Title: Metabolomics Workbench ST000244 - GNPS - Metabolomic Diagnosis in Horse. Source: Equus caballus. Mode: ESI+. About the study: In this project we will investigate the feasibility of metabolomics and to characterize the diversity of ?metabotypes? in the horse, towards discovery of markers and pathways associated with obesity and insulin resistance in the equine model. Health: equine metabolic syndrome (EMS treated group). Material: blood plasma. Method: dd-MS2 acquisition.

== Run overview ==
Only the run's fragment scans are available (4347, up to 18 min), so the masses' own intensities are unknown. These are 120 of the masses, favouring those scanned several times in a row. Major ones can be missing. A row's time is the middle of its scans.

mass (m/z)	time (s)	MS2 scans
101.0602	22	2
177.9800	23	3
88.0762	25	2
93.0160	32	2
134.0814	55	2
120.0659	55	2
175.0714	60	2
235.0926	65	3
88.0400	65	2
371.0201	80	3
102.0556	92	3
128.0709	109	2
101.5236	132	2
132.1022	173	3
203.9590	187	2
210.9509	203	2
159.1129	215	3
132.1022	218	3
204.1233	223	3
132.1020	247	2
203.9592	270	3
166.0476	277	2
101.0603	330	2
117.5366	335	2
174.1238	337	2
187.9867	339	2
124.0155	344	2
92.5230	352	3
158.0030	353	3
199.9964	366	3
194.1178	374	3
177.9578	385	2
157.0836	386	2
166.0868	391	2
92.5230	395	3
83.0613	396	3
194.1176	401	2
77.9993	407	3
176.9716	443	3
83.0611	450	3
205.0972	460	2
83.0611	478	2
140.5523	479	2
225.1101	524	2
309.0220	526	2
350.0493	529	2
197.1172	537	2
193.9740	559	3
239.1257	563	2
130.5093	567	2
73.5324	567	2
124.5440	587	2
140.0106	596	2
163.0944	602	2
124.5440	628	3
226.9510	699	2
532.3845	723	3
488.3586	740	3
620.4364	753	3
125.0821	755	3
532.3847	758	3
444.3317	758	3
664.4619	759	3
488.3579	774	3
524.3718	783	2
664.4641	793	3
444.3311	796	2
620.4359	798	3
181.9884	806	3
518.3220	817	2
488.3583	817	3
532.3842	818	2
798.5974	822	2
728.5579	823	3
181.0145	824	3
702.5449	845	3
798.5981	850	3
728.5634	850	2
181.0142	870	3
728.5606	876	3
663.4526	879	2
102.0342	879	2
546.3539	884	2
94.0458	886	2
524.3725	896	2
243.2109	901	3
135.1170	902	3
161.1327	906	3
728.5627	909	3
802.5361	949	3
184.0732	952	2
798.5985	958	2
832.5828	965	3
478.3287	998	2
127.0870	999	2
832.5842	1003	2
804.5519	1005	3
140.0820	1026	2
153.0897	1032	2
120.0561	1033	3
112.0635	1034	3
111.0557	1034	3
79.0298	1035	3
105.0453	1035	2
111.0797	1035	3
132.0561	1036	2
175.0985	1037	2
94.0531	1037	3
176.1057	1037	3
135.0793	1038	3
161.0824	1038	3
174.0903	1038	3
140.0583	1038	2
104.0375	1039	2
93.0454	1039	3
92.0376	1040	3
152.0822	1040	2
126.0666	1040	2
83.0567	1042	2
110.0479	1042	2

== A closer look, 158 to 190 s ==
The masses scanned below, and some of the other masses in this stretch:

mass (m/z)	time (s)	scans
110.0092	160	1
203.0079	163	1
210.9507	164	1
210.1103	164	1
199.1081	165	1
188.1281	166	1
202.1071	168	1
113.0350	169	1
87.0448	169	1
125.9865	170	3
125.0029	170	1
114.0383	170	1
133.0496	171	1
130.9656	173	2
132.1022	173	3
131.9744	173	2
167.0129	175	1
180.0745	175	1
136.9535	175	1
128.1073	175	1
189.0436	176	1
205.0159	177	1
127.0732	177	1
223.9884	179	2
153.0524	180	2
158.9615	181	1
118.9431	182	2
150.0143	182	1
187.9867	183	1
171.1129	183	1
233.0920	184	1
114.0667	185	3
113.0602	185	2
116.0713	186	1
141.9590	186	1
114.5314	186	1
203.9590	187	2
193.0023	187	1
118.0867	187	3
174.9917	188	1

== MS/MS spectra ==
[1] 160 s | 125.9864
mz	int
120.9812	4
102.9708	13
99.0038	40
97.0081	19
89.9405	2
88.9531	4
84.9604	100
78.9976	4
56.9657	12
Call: Reads as inorganic or metal-containing ion.

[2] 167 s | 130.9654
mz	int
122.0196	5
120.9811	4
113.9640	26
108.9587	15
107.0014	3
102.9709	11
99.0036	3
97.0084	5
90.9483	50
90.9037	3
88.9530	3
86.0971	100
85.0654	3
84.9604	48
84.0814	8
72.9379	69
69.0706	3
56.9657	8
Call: Reads as inorganic or metal-containing ion.

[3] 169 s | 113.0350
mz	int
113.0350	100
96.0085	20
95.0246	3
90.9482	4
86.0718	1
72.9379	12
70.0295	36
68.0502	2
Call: C4H4N2O2, seen as [M+H]+. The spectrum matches Uracil, c1(=O)cc[nH]c(=O)[nH]1 (MSI level 2).
Peak formulas, by exact mass:
m/z 70.0295 C3H4NO+ (loss of HNCO)
m/z 95.0246 C4H3N2O+ (loss of H2O)
m/z 96.0085 C4H2NO2+ (loss of NH3)
m/z 113.0350 C4H5N2O2+ precursor

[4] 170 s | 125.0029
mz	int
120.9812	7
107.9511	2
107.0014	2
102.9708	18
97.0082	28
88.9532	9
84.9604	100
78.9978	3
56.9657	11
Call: Reads as inorganic or metal-containing ion.

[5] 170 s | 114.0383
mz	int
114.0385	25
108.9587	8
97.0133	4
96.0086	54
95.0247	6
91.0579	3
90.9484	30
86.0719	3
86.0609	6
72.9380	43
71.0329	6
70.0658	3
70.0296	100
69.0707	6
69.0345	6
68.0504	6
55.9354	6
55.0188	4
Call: [M+H]+ of C4H4N2O2; best candidate, uncertain: Uracil, O=c1cc[nH]c(=O)[nH]1. What was isolated is the M+1 isotope of that ion.

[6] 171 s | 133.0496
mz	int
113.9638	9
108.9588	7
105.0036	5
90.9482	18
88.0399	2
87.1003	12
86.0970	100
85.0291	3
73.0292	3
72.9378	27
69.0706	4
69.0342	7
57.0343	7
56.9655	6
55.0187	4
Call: Fragments with one fitting formula: 57.0343 C3H5O+.

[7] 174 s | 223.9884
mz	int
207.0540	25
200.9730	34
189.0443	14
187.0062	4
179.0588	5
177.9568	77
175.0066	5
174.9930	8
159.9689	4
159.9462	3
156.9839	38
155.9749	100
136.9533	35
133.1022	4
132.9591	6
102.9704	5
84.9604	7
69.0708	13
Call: Reads as inorganic or metal-containing ion.

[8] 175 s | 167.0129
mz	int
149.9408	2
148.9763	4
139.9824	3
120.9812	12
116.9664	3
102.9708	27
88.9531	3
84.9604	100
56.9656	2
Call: Reads as inorganic or metal-containing ion.

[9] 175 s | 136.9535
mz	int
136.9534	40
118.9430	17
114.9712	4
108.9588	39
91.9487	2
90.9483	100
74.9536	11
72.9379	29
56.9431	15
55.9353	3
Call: Reads as inorganic or metal-containing ion.

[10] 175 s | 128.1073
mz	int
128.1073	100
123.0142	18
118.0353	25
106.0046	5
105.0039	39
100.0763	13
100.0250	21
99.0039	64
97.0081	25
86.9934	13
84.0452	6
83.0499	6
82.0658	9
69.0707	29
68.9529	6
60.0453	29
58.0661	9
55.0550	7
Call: Tentative composition C7H14NO+. Much of the strong signal is not assigned to this ion.

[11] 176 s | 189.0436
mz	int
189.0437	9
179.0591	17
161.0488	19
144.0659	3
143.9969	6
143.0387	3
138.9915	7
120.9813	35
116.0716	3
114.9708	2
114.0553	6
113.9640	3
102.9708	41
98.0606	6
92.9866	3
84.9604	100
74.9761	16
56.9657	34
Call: Reads as calcium adduct ion (CaC6H13O4+).

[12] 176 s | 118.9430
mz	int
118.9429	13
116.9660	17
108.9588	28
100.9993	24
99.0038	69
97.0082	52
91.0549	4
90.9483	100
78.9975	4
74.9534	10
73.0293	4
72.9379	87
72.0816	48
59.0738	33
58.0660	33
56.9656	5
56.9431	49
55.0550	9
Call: Reads as iron adduct ion (FeCH3O3+).

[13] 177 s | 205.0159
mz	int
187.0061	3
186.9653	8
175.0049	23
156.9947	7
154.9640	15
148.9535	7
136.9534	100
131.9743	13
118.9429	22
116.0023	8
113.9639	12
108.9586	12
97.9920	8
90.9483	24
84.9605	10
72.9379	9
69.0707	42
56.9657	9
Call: Reads as inorganic or metal-containing ion.

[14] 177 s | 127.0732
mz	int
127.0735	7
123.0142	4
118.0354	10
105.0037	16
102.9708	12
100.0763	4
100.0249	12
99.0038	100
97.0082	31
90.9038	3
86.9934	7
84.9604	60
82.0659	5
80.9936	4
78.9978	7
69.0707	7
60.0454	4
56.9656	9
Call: Fragments with one fitting formula: 82.0659 C5H8N+.

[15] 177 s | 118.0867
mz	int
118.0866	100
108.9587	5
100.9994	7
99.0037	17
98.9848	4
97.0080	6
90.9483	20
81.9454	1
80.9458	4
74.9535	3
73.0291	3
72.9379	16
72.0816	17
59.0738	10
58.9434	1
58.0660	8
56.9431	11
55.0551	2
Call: Composition C5H12NO2+; not identified further.

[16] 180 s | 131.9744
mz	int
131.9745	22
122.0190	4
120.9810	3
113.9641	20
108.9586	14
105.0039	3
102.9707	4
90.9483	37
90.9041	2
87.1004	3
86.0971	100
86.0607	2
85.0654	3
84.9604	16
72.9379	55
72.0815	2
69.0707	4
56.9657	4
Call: Reads as inorganic or metal-containing ion.

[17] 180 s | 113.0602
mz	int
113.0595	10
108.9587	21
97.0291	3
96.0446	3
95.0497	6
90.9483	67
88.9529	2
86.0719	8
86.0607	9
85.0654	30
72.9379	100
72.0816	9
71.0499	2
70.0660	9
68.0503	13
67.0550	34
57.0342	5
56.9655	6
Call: C6H9O2+; most likely C6H8O2 as [M+H]+. No structure assigned. Much of the strong signal is not assigned to this ion.

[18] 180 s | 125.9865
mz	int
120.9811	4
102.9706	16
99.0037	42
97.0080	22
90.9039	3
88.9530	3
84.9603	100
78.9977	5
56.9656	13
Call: Reads as inorganic or metal-containing ion.

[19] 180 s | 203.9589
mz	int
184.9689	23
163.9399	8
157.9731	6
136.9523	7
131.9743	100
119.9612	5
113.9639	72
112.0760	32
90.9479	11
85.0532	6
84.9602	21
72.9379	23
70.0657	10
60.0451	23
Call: Reads as inorganic or metal-containing ion.

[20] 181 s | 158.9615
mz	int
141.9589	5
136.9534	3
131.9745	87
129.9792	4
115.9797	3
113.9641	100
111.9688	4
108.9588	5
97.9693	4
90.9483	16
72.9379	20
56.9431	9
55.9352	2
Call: Reads as salt cluster ion.

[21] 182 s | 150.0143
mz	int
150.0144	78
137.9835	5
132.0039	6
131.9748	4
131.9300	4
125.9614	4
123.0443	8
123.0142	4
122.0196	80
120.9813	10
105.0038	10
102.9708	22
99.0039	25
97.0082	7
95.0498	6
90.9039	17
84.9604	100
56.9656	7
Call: Reads as inorganic or metal-containing ion.

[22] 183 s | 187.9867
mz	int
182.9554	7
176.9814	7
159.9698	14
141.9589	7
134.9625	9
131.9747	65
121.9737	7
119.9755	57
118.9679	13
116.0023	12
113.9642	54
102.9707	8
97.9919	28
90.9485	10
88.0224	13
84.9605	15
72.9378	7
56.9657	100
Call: Reads as inorganic or metal-containing ion.

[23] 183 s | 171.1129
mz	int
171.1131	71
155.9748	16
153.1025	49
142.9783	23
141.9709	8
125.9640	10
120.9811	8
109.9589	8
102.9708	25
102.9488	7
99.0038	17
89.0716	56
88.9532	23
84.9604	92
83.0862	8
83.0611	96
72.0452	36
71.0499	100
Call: C8H15N2O2+; most likely C8H14N2O2 as [M+H]+. No structure assigned.
Peak formulas, by exact mass:
m/z 71.0499 C4H7O+
m/z 72.0452 C3H6NO+ (loss of C5H9NO)
m/z 83.0611 C4H7N2+ (loss of C4H8O2)
m/z 83.0862 C6H11+ (loss of C2H4N2O2)
m/z 89.0716 C3H9N2O+ (loss of C5H6O)
m/z 153.1025 C8H13N2O+ (loss of H2O)
m/z 171.1131 C8H15N2O2+ precursor

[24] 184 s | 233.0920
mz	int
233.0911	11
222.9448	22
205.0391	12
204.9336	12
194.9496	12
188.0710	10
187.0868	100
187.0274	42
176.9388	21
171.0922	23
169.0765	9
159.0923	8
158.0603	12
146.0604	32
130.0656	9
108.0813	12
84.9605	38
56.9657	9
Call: C12H13N2O3+; most likely C12H12N2O3 as [M+H]+. No structure assigned.
Peak formulas, by exact mass:
m/z 108.0813 C7H10N+
m/z 130.0656 C9H8N+
m/z 146.0604 C9H8NO+ (loss of C3H5NO2)
m/z 158.0603 C10H8NO+ (loss of C2H5NO2)
m/z 159.0923 C10H11N2+ (loss of C2H2O3)
m/z 169.0765 C11H9N2+ (loss of CH2O2 + H2O)
m/z 171.0922 C11H11N2+ (loss of CH2O3)
m/z 187.0868 C11H11N2O+ (loss of CH2O2)
m/z 188.0710 C11H10NO2+ (loss of CH3NO)
m/z 233.0911 C12H13N2O3+ precursor

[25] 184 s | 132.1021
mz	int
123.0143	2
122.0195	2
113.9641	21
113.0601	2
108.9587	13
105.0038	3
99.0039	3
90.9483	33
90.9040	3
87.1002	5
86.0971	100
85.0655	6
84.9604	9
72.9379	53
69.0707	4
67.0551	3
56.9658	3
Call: Tentatively Leucine, CC(C)CC(N)C(=O)O or a related isomer (C6H13NO2, [M+H]+).

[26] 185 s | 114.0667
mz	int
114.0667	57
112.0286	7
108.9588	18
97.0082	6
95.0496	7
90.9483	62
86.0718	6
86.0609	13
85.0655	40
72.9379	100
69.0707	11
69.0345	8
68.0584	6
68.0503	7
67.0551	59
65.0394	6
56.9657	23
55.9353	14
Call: Tentative composition C4H8N3O+. This spectrum alone may not be enough to confirm it. Much of the strong signal is not assigned to this ion.

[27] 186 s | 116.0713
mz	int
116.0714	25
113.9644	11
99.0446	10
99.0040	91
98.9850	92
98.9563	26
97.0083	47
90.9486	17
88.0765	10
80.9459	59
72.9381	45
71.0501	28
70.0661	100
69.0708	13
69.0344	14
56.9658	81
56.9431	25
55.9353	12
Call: C5H10NO2+; most likely C5H9NO2 as [M+H]+. No structure assigned. Much of the strong signal is not assigned to this ion.

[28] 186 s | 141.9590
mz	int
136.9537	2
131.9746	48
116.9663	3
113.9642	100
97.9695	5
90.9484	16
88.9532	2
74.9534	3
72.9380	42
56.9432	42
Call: Reads as inorganic or metal-containing ion.

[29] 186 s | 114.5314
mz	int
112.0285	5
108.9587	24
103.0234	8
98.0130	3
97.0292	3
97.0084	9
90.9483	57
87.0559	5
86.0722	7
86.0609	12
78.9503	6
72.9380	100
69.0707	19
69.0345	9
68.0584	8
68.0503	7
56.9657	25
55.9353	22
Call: No confident match or formula.

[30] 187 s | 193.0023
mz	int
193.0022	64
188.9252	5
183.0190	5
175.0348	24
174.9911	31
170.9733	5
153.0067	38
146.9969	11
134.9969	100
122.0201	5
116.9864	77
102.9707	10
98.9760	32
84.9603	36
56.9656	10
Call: Reads as metal adduct ion.

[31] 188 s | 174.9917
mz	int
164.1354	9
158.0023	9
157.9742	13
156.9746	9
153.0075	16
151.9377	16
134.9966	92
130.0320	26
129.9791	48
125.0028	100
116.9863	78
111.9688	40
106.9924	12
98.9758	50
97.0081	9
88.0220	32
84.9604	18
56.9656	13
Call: Reads as calcium adduct ion (CaC5H6NO2Na+).

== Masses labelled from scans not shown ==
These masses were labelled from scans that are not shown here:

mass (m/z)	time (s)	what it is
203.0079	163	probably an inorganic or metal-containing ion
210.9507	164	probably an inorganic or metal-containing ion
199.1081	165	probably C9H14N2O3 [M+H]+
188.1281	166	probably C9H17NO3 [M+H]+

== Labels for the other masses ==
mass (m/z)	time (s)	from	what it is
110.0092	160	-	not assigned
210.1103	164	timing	probably [M+Na]+ of the molecule that gives 188.1281 (C9H17NO3)
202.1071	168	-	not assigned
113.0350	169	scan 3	putatively Uracil, C4H4N2O2 [M+H]+
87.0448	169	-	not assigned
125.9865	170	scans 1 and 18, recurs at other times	probably an inorganic or metal-containing ion (perhaps background, or a peak's tail)
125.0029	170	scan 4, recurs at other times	probably an inorganic or metal-containing ion (perhaps background, or a peak's tail)
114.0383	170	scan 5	perhaps an isotope peak of C4H5N2O2+
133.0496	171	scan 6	not assigned
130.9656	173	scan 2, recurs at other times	probably an inorganic or metal-containing ion (perhaps background, or a peak's tail)
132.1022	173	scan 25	tentatively Leucine or an isomer, C6H13NO2 [M+H]+
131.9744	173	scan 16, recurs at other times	probably an inorganic or metal-containing ion (perhaps background, or a peak's tail)
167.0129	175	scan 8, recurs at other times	probably an inorganic or metal-containing ion (perhaps background, or a peak's tail)
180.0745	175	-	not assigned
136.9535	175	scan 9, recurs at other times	probably an inorganic or metal-containing ion (perhaps background, or a peak's tail)
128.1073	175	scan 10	tentatively C7H14NO+ (the spectrum may be mixed)
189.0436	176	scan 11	probably a calcium adduct ion
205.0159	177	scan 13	probably an inorganic or metal-containing ion
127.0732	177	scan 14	not assigned
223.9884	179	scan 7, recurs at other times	probably an inorganic or metal-containing ion (perhaps background, or a peak's tail)
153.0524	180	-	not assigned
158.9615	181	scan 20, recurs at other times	probably a salt cluster ion (perhaps background, or a peak's tail)
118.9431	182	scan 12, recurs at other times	probably an iron adduct ion (perhaps background, or a peak's tail)
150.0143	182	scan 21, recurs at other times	probably an inorganic or metal-containing ion (perhaps background, or a peak's tail)
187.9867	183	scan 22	probably an inorganic or metal-containing ion
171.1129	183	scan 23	probably C8H14N2O2 [M+H]+
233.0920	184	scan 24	probably C12H12N2O3 [M+H]+
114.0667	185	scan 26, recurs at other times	tentatively C4H8N3O+ (the spectrum may be mixed) (perhaps background, or a peak's tail)
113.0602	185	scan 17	probably C6H8O2 [M+H]+ (the spectrum may be mixed)
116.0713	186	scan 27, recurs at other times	probably C5H9NO2 [M+H]+ (the spectrum may be mixed) (perhaps background, or a peak's tail)
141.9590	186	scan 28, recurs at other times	probably an inorganic or metal-containing ion (perhaps background, or a peak's tail)
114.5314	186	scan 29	not assigned
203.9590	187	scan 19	probably an inorganic or metal-containing ion
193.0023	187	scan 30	probably a metal adduct ion
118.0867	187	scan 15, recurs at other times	probably C5H12NO2+ (perhaps background, or a peak's tail)
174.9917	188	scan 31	probably a calcium adduct ion

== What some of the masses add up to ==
- At 166 s, 2 masses probably come from one molecule, C9H17NO3: 188.1281 [M+H]+ and 210.1103 [M+Na]+.